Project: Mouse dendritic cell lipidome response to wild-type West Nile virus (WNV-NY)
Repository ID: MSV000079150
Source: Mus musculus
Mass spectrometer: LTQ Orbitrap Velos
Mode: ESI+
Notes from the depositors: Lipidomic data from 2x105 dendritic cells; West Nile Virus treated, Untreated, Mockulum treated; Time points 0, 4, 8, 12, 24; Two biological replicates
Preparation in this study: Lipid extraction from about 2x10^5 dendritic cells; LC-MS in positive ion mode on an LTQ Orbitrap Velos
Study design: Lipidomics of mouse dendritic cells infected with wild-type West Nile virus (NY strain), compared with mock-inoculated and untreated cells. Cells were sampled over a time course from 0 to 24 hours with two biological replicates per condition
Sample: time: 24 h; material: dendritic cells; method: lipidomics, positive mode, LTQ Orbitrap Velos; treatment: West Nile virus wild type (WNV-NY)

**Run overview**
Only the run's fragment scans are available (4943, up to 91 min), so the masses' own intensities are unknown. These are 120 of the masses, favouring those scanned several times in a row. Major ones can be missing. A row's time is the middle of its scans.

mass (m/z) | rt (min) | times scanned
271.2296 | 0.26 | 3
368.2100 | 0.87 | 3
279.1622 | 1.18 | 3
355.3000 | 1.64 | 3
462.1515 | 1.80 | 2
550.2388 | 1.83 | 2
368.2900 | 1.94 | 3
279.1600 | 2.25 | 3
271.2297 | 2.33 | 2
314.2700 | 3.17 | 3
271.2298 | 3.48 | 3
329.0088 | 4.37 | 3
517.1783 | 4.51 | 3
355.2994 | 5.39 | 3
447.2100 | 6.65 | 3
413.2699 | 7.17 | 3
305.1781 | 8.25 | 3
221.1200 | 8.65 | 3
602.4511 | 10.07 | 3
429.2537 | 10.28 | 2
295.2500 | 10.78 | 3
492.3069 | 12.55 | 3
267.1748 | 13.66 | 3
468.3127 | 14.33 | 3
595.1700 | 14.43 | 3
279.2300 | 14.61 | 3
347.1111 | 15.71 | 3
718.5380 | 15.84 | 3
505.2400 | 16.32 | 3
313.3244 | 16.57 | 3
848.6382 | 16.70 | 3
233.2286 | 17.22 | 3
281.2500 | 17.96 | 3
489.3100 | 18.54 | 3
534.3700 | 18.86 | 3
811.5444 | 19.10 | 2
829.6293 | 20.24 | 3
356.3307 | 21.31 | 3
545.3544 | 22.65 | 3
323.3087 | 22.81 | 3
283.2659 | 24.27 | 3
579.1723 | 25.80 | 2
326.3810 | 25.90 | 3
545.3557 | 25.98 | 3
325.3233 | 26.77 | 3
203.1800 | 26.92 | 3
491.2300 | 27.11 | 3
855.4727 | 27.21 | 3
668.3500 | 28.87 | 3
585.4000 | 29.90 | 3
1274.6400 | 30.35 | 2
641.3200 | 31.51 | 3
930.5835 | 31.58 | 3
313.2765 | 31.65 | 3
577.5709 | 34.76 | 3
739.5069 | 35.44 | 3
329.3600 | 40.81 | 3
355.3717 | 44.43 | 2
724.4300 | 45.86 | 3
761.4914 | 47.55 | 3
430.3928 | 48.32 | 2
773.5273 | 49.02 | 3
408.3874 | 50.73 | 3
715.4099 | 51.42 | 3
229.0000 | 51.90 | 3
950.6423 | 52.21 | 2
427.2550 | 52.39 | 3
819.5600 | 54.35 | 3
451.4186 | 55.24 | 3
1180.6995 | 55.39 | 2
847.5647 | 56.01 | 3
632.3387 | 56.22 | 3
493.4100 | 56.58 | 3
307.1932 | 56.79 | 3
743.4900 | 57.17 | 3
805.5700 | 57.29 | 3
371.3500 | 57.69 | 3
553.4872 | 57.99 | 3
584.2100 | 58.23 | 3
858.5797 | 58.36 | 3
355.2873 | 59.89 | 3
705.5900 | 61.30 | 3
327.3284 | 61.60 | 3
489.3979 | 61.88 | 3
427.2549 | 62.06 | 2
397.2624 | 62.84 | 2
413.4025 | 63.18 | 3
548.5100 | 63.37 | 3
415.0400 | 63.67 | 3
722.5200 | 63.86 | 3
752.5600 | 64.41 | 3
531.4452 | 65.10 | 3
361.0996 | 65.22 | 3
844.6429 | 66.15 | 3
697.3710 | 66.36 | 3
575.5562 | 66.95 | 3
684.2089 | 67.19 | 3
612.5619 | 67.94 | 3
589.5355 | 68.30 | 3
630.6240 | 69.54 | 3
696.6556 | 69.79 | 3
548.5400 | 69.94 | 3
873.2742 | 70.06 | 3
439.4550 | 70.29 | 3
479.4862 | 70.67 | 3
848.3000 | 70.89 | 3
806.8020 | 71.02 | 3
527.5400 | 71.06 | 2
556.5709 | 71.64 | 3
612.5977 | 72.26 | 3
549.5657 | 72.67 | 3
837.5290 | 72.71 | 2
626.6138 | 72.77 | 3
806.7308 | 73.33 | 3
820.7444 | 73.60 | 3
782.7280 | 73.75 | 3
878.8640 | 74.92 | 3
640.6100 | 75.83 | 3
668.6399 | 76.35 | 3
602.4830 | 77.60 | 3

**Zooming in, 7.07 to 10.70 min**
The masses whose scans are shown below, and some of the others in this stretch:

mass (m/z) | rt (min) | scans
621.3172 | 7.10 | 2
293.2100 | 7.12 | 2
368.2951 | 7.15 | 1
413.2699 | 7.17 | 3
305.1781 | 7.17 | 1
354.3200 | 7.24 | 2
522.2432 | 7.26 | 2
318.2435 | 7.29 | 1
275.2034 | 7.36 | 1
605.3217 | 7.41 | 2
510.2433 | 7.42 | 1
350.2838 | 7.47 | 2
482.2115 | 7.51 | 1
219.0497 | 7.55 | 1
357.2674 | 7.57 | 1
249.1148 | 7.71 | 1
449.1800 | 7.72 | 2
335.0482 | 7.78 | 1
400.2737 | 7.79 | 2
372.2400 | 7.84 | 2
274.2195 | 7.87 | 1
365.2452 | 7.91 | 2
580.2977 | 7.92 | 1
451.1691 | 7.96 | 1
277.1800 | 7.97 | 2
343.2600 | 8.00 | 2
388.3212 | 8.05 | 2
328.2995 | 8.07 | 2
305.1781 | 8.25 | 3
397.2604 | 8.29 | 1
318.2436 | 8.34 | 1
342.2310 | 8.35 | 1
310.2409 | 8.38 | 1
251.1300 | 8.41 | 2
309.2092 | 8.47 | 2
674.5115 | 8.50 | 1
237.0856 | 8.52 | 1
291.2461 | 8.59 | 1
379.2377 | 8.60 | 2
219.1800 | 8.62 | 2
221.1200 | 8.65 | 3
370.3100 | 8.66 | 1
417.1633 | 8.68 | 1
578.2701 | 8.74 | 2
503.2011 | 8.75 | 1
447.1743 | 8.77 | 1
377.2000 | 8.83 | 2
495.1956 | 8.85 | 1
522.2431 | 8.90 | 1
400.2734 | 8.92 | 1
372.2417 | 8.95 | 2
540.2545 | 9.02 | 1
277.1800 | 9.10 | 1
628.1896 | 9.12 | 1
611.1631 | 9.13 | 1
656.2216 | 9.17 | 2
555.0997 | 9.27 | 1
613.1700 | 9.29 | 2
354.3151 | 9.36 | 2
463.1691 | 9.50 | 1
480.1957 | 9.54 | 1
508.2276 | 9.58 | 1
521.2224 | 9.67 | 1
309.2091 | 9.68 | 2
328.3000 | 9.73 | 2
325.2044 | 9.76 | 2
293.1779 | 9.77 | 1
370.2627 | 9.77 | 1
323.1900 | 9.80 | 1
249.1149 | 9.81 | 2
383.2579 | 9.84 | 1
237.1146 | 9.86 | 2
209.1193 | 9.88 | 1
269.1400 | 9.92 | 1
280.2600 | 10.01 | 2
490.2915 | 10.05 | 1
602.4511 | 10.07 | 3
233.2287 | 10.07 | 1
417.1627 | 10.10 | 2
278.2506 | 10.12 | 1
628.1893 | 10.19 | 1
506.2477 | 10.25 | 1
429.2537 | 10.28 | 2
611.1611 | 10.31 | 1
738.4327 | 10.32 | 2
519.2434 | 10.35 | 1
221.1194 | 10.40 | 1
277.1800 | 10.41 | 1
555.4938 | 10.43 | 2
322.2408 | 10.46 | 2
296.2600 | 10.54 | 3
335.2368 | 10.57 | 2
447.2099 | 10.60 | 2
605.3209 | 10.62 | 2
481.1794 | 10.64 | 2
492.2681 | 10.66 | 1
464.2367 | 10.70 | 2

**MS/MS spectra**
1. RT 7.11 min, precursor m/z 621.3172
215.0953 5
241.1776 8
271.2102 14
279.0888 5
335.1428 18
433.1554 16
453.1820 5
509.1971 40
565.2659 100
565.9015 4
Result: Composition C33H51O7P2+; not identified further. This scan alone may not settle the call.

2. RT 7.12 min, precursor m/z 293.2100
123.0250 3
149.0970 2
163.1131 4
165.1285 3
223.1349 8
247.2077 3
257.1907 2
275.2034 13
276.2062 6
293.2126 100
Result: Unassigned.

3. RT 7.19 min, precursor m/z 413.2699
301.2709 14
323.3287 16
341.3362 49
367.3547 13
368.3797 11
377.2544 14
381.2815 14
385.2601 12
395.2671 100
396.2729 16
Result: Composition C24H38NaO4+; not identified further. This scan alone may not settle the call. Some main peaks are unassigned, so the spectrum may be mixed.

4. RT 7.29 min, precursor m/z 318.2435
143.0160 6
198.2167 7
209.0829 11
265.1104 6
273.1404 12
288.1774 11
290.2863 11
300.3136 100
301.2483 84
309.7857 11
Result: Best ion formula, uncertain: C18H33NNaO2+. Another ion of the same compound would help confirm this. Some main peaks are unassigned, so the spectrum may be mixed.

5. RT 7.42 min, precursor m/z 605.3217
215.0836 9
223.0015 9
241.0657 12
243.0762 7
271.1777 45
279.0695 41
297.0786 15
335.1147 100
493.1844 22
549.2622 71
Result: Composition C33H51O6P2+; not identified further. This scan alone may not settle the call.

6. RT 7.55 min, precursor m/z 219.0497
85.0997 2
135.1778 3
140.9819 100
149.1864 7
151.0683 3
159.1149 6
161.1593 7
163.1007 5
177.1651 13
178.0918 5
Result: Best ion formula, uncertain: C12H11O2S+. This scan alone may not settle the call. Some main peaks are unassigned, so the spectrum may be mixed.

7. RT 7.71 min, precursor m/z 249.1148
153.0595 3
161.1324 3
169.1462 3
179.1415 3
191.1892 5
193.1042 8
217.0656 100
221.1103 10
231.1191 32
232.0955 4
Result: Best ion formula, uncertain: C14H17O4+. This scan alone may not settle the call. Some main peaks are unassigned, so the spectrum may be mixed.

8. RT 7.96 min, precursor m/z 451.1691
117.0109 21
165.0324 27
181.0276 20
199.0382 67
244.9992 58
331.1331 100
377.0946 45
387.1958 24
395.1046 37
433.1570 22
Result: Best ion formula, uncertain: C19H33O8P2+.
Peak assignments: 165.0324 C5H10O4P+; 181.0276 C5H10O5P+; 244.9992 C5H11O7P2+; 377.0946 C15H23O7P2+ (loss of C4H10O); 395.1046 C15H25O8P2+ (loss of C4H8); 433.1570 C19H31O7P2+ (loss of H2O)

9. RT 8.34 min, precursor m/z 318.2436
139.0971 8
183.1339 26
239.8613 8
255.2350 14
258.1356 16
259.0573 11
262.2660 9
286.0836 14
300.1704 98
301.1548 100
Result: Best ion formula, uncertain: C18H33NNaO2+. Another ion of the same compound would help confirm this.

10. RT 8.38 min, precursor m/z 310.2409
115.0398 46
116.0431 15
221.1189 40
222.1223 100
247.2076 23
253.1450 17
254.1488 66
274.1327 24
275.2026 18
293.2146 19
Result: Best ion formula, uncertain: C18H32NO3+. The call may need more than this one scan. Some main peaks are unassigned, so the spectrum may be mixed.

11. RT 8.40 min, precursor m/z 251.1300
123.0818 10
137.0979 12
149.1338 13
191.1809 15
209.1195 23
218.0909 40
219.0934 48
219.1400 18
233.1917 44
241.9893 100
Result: Mass differences fit C2H2O to 209.1195. Small ions: 149.1338 C11H17+, 123.0818 C8H11O+.

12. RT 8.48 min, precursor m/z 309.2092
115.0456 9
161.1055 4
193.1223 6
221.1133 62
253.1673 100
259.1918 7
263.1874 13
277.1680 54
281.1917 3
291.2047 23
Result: Composition C18H29O4+; not identified further. This scan alone may not settle the call. Some main peaks are unassigned, so the spectrum may be mixed.

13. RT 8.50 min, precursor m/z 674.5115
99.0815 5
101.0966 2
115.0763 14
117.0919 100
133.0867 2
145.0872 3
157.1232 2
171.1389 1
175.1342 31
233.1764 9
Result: Likely PPG (11), CC(O)COC(C)COC(C)COC(C)COC(C)COC(C)COC(C)COC(C)COC(C)COC(C)COC(C)CO (C33H68O12, [M+NH4]+). Class: Organooxygen compounds.
Possible structures for C33H68O12 [M+NH4]+ (probability): 71% PPG (11), CC(O)COC(C)COC(C)COC(C)COC(C)COC(C)COC(C)COC(C)COC(C)COC(C)COC(C)CO; 29% none of these
Peak assignments: 99.0815 C6H11O+; 115.0763 C6H11O2+; 117.0919 C6H13O2+; 175.1342 C9H19O3+; 233.1764 C12H25O4+

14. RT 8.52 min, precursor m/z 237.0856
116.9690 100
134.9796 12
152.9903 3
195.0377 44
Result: Probably not a sample metabolite as such: calcium adduct ion, CaC8H21O3S+.

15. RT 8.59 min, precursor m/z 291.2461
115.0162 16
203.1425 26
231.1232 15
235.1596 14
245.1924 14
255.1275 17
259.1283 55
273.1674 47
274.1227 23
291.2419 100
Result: Not annotated.

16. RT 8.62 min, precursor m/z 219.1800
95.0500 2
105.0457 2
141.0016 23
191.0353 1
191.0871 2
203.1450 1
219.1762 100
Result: No confident match or formula.

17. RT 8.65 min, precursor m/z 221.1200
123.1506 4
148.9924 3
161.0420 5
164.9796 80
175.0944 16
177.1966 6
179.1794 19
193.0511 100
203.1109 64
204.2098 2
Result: Composition C13H17O3+; not identified further. This scan alone may not settle the call. Some main peaks are unassigned, so the spectrum may be mixed.

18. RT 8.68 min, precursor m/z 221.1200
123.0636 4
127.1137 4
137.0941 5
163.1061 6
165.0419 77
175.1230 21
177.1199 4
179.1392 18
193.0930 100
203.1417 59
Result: Composition C13H17O3+; not identified further. This scan alone may not settle the call. Some main peaks are unassigned, so the spectrum may be mixed.

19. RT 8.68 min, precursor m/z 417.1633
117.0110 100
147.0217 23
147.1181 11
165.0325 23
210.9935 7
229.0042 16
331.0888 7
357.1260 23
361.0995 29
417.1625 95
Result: Tentatively CC(C)(C)c1ccc(OP2OCC3(COP(O)OC3)CO2)c(C(C)(C)C)c1 or a related isomer (C19H30O6P2, [M+H]+).
Possible structures for C19H30O6P2 [M+H]+ (probability): 34% CC(C)(C)c1ccc(OP2OCC3(COP(O)OC3)CO2)c(C(C)(C)C)c1; 3% CC(C)(C)c1cccc(C(C)(C)C)c1OP1OCC2(COP(O)OC2)CO1 (in silico); 63% none of these
Peak assignments: 147.0217 C5H8O3P+; 147.1181 C11H15+; 210.9935 C5H9O5P2+; 229.0042 C5H11O6P2+ (loss of C14H20); 331.0888 C14H21O5P2+ (loss of C5H10O); 361.0995 C15H23O6P2+ (loss of C4H8); 417.1625 C19H31O6P2+ (precursor)

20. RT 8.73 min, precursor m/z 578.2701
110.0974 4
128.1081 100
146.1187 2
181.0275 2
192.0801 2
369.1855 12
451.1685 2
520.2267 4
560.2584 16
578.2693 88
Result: Mass differences fit H2O to 560.2584. Tentative formulas, best first: C35H36N3O5+ 0.67. If right, neutral C35H35N3O5, [M+H]+. Under C35H36N3O5+: fragments: 560.2584 C35H34N3O4+, 520.2267 C32H30N3O4+, 128.1081 C7H14NO+.

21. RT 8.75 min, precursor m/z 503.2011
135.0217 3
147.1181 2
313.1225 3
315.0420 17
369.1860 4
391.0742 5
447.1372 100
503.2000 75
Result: Mass differences fit C4H8 to 447.1372. Tentative formulas, best first: C23H37O8P2+ 0.15.

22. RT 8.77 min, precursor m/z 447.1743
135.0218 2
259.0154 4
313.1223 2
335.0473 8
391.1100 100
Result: Mass differences fit C4H8 to 391.1100. Tentative formulas, best first: C20H33O7P2+ 0.14.

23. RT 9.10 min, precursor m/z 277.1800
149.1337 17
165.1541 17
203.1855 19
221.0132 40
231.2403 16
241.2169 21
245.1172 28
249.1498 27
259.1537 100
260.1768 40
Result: Small ions: 149.1337 C11H17+.

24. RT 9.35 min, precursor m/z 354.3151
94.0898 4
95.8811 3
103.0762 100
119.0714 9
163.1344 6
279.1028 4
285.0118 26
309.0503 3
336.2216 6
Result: Small ions: 119.0714 C5H11O3+, 103.0762 C5H11O2+.

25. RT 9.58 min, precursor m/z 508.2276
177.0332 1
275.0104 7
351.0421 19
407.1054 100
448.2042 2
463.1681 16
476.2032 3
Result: Mass differences fit C2H7N to 463.1681. Tentative formulas, best first: C31H30N3O4+ 0.39.

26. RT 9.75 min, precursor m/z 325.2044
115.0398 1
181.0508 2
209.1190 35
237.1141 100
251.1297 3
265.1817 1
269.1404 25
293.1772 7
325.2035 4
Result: Likely formula C18H28O5 ([M+H]+, ion C18H29O5+).
Peak assignments: 209.1190 C12H17O3+ (loss of C6H12O2); 237.1141 C13H17O4+ (loss of C5H12O); 269.1404 C14H21O5+ (loss of C4H8); 293.1772 C17H25O4+ (loss of CH4O); 325.2035 C18H29O5+ (precursor)

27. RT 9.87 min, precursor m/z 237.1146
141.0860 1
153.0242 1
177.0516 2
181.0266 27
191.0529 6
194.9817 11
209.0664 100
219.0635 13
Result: Composition C13H17O4+; not identified further. This scan alone may not settle the call. Some main peaks are unassigned, so the spectrum may be mixed.

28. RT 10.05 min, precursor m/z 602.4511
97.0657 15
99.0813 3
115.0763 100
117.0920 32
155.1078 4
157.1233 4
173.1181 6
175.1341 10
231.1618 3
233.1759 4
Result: Likely formula C29H60O11 ([M+NH4]+, ion C29H64NO11+).
Possible structures for C29H60O11 [M+NH4]+ (probability): 6% CC(O)COC(C)COC(C)COC(C)COC(C)COC(C)COC(C)COC(C)COC(C)COCCO (in silico); 5% CC(CO)OCC(C)OCC(C)OCC(C)OCC(C)OCC(C)OCC(C)OCC(C)OCC(C)OCCO (in silico); 4% CCOCC(O)COC(C)COC(C)COC(C)COC(C)COC(C)COC(C)COC(C)COC(C)CO; 3% CC(O)COC(C)COC(C)COC(C)COC(C)COC(C)COC(C)COC(C)COC(C)COC(C)O (in silico); 82% none of these
Peak assignments: 97.0657 C6H9O+; 115.0763 C6H11O2+; 117.0920 C6H13O2+; 157.1233 C9H17O2+; 173.1181 C9H17O3+; 175.1341 C9H19O3+

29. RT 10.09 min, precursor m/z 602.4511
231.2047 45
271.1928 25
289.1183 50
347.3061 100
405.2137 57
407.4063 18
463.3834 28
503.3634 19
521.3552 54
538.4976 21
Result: Best ion formula, uncertain: C29H64NO11+. This scan alone may not settle the call.

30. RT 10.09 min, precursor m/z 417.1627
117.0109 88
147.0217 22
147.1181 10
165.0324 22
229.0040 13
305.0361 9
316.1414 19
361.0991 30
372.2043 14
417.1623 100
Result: Tentatively CC(C)(C)c1ccc(OP2OCC3(COP(O)OC3)CO2)c(C(C)(C)C)c1 or a related isomer (C19H30O6P2, [M+H]+).
Possible structures for C19H30O6P2 [M+H]+ (probability): 34% CC(C)(C)c1ccc(OP2OCC3(COP(O)OC3)CO2)c(C(C)(C)C)c1; 3% CC(C)(C)c1cccc(C(C)(C)C)c1OP1OCC2(COP(O)OC2)CO1 (in silico); 63% none of these
Peak assignments: 147.0217 C5H8O3P+; 147.1181 C11H15+; 229.0040 C5H11O6P2+ (loss of C14H20); 305.0361 C11H15O6P2+ (loss of C8H16); 361.0991 C15H23O6P2+ (loss of C4H8); 417.1623 C19H31O6P2+ (precursor)

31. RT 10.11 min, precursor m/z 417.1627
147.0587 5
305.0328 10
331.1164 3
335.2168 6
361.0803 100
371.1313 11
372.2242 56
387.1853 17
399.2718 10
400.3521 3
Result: Composition C19H31O6P2+; not identified further. This scan alone may not settle the call. Some main peaks are unassigned, so the spectrum may be mixed.

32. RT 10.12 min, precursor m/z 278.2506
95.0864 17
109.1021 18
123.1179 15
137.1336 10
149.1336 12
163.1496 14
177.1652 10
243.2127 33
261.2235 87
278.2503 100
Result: Composition C18H32NO+; not identified further.
Peak assignments: 95.0864 C7H11+ (loss of C11H21NO); 109.1021 C8H13+ (loss of C10H19NO); 123.1179 C9H15+ (loss of C9H17NO); 137.1336 C10H17+ (loss of C8H15NO); 149.1336 C11H17+ (loss of C7H15NO); 163.1496 C12H19+ (loss of C6H13NO); 177.1652 C13H21+ (loss of C5H11NO); 243.2127 C18H27+ (loss of H2O + NH3); 261.2235 C18H29O+ (loss of NH3); 278.2503 C18H32NO+ (precursor)

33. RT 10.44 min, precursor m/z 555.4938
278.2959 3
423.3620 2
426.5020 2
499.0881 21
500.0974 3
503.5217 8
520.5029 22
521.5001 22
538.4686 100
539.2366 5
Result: Best ion formula, uncertain: C36H63N2O2+.

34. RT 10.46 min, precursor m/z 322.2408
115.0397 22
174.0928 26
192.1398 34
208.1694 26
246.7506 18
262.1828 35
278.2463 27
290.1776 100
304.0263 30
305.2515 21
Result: Best ion formula, uncertain: C19H32NO3+. This scan alone may not settle the call.

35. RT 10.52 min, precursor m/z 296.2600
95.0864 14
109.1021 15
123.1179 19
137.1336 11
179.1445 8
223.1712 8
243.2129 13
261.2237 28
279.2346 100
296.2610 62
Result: Composition C18H34NO2+; not identified further.
Peak assignments: 95.0864 C7H11+; 109.1021 C8H13+ (loss of C10H21NO2); 123.1179 C9H15+ (loss of C9H19NO2); 137.1336 C10H17+ (loss of C8H17NO2); 179.1445 C12H19O+ (loss of C6H15NO); 223.1712 C14H23O2+ (loss of C4H11N); 243.2129 C18H27+ (loss of 2 H2O + NH3); 261.2237 C18H29O+ (loss of H2O + NH3); 279.2346 C18H31O2+ (loss of NH3); 296.2610 C18H34NO2+ (precursor)

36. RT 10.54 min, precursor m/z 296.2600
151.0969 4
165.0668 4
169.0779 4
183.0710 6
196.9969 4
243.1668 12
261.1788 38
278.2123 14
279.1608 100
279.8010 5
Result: Best ion formula, uncertain: C18H34NO2+. Some main peaks are unassigned, so the spectrum may be mixed.

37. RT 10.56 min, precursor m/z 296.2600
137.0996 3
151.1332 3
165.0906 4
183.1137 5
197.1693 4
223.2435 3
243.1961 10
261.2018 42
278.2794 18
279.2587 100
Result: Best ion formula, uncertain: C18H34NO2+. This scan alone may not settle the call.

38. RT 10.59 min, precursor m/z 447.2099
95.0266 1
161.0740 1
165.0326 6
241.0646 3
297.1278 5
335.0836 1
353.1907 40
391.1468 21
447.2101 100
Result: Mass differences fit C4H8 to 391.1468. Tentative formulas, best first: C21H37O6P2+ 0.40.

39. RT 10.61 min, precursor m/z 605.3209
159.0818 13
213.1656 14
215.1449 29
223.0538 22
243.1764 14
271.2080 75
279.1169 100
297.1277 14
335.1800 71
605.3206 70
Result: [M+H]+, C33H50O6P2, CC(C)(C)c1ccc(OP2OCC3(CO2)COP(Oc2ccc(C(C)(C)C)cc2C(C)(C)C)OC3)c(C(C)(C)C)c1, Bis (2,4-di-tert-butylphenyl) pentaerythritol diphosphite [level 2].
Peak assignments: 159.0818 C11H11O+; 213.1656 C16H21+; 215.1449 C15H19O+; 223.0538 C11H12O3P+; 243.1764 C17H23O+; 271.2080 C19H27O+; 279.1169 C15H20O3P+; 335.1800 C19H28O3P+; 605.3206 C33H51O6P2+ (precursor)

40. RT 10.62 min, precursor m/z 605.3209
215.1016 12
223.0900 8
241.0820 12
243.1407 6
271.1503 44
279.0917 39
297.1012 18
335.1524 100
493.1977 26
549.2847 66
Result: Composition C33H51O6P2+; not identified further. This scan alone may not settle the call.

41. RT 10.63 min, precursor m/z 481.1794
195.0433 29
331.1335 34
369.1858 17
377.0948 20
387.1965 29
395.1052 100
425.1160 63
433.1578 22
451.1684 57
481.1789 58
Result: Mass differences fit CH2O to 451.1684, C4H8 to 425.1160. Tentative formulas, best first: C20H35O9P2+ 0.28.

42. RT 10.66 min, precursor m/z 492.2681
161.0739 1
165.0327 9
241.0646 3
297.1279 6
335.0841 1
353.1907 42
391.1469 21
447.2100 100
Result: Mass differences fit C2H7N to 447.2100. Tentative formulas, best first: C23H44NO6P2+ 0.57. If right, neutral C23H43NO6P2, [M+H]+. Under C23H44NO6P2+: assigned ions: 447.2100 C21H37O6P2+, 391.1469 C17H29O6P2+.

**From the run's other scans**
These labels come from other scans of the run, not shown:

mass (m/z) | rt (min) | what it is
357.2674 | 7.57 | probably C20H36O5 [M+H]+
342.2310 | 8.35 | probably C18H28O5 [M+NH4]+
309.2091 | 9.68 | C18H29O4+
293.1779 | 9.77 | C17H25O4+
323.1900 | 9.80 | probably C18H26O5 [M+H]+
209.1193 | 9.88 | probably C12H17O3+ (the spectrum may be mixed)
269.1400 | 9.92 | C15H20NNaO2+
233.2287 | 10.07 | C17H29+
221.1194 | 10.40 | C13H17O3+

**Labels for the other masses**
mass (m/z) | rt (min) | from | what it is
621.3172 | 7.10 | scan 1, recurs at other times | probably C33H51O7P2+ (perhaps background, or a peak's tail)
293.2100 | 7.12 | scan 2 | unknown
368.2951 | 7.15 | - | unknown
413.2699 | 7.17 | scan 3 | probably C24H38NaO4+ (the spectrum may be mixed)
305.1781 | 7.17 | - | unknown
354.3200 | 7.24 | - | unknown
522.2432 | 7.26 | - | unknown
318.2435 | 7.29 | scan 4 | tentatively C18H33NNaO2+ (the spectrum may be mixed)
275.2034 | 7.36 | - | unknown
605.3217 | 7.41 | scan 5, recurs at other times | probably C33H51O6P2+ (perhaps background, or a peak's tail)
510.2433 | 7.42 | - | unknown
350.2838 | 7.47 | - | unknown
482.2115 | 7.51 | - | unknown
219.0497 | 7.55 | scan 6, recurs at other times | tentatively C12H11O2S+ (the spectrum may be mixed) (perhaps background, or a peak's tail)
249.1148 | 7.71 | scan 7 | tentatively C14H17O4+ (the spectrum may be mixed)
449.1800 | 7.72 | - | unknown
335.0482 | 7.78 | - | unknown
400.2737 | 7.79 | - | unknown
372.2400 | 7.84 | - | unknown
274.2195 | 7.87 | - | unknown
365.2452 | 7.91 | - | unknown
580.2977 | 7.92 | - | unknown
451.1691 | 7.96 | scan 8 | tentatively C19H33O8P2+
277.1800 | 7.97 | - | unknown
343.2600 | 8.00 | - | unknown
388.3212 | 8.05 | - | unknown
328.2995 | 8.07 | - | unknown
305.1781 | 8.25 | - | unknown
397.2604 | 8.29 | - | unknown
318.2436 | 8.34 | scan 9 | tentatively C18H33NNaO2+
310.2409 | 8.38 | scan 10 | tentatively C18H32NO3+ (the spectrum may be mixed)
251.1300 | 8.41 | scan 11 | unknown
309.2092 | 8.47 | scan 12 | probably C18H29O4+ (the spectrum may be mixed)
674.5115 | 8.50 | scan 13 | likely PPG (11), C33H68O12 [M+NH4]+, usually a lab contaminant
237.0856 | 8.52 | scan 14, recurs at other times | probably a calcium adduct ion (perhaps background, or a peak's tail)
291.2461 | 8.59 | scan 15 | unknown
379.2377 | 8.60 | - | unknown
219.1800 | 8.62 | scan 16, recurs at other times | unknown (perhaps background, or a peak's tail)
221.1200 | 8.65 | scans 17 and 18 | probably C13H17O3+ (the spectrum may be mixed)
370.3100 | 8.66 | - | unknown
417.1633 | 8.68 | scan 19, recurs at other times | tentatively CC(C)(C)c1ccc(OP2OCC3(COP(O)OC3)CO2)c(C(C)(C)C)c1 or an isomer, C19H30O6P2 [M+H]+, usually a lab contaminant (perhaps background, or a peak's tail)
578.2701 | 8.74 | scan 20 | unknown
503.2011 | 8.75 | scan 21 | unknown
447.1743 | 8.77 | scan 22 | unknown
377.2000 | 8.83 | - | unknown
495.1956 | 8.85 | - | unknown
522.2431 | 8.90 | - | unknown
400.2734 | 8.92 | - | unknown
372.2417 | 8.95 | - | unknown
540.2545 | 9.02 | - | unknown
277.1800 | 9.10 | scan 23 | unknown
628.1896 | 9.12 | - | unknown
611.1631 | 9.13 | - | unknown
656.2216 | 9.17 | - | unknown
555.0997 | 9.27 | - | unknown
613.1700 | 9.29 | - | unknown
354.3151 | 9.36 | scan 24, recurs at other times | unknown (perhaps background, or a peak's tail)
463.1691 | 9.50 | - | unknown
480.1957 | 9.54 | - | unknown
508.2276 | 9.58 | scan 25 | unknown
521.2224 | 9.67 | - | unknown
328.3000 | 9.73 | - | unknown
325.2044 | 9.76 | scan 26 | probably C18H28O5 [M+H]+
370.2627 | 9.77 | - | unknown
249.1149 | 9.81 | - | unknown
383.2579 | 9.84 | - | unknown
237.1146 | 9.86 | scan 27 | probably C13H17O4+ (the spectrum may be mixed)
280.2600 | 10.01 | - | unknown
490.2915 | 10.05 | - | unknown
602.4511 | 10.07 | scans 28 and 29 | probably C29H60O11 [M+NH4]+
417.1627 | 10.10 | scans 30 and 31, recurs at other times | tentatively CC(C)(C)c1ccc(OP2OCC3(COP(O)OC3)CO2)c(C(C)(C)C)c1 or an isomer, C19H30O6P2 [M+H]+, usually a lab contaminant (perhaps background, or a peak's tail)
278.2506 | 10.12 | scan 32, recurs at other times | C18H32NO+ (perhaps background, or a peak's tail)
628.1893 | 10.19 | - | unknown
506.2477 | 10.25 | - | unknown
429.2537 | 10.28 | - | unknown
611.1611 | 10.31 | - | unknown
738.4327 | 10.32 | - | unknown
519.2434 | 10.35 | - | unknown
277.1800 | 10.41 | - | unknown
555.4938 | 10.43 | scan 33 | tentatively C36H63N2O2+
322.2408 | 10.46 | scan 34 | tentatively C19H32NO3+
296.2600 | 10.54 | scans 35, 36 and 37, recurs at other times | C18H34NO2+ (perhaps background, or a peak's tail)
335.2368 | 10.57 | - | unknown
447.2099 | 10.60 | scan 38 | unknown
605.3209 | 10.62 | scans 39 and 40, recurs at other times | putatively Bis (2,4-di-tert-butylphenyl) pentaerythritol diphosphite, C33H50O6P2 [M+H]+, usually a lab contaminant (perhaps background, or a peak's tail)
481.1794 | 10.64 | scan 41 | unknown
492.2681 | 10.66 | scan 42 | unknown
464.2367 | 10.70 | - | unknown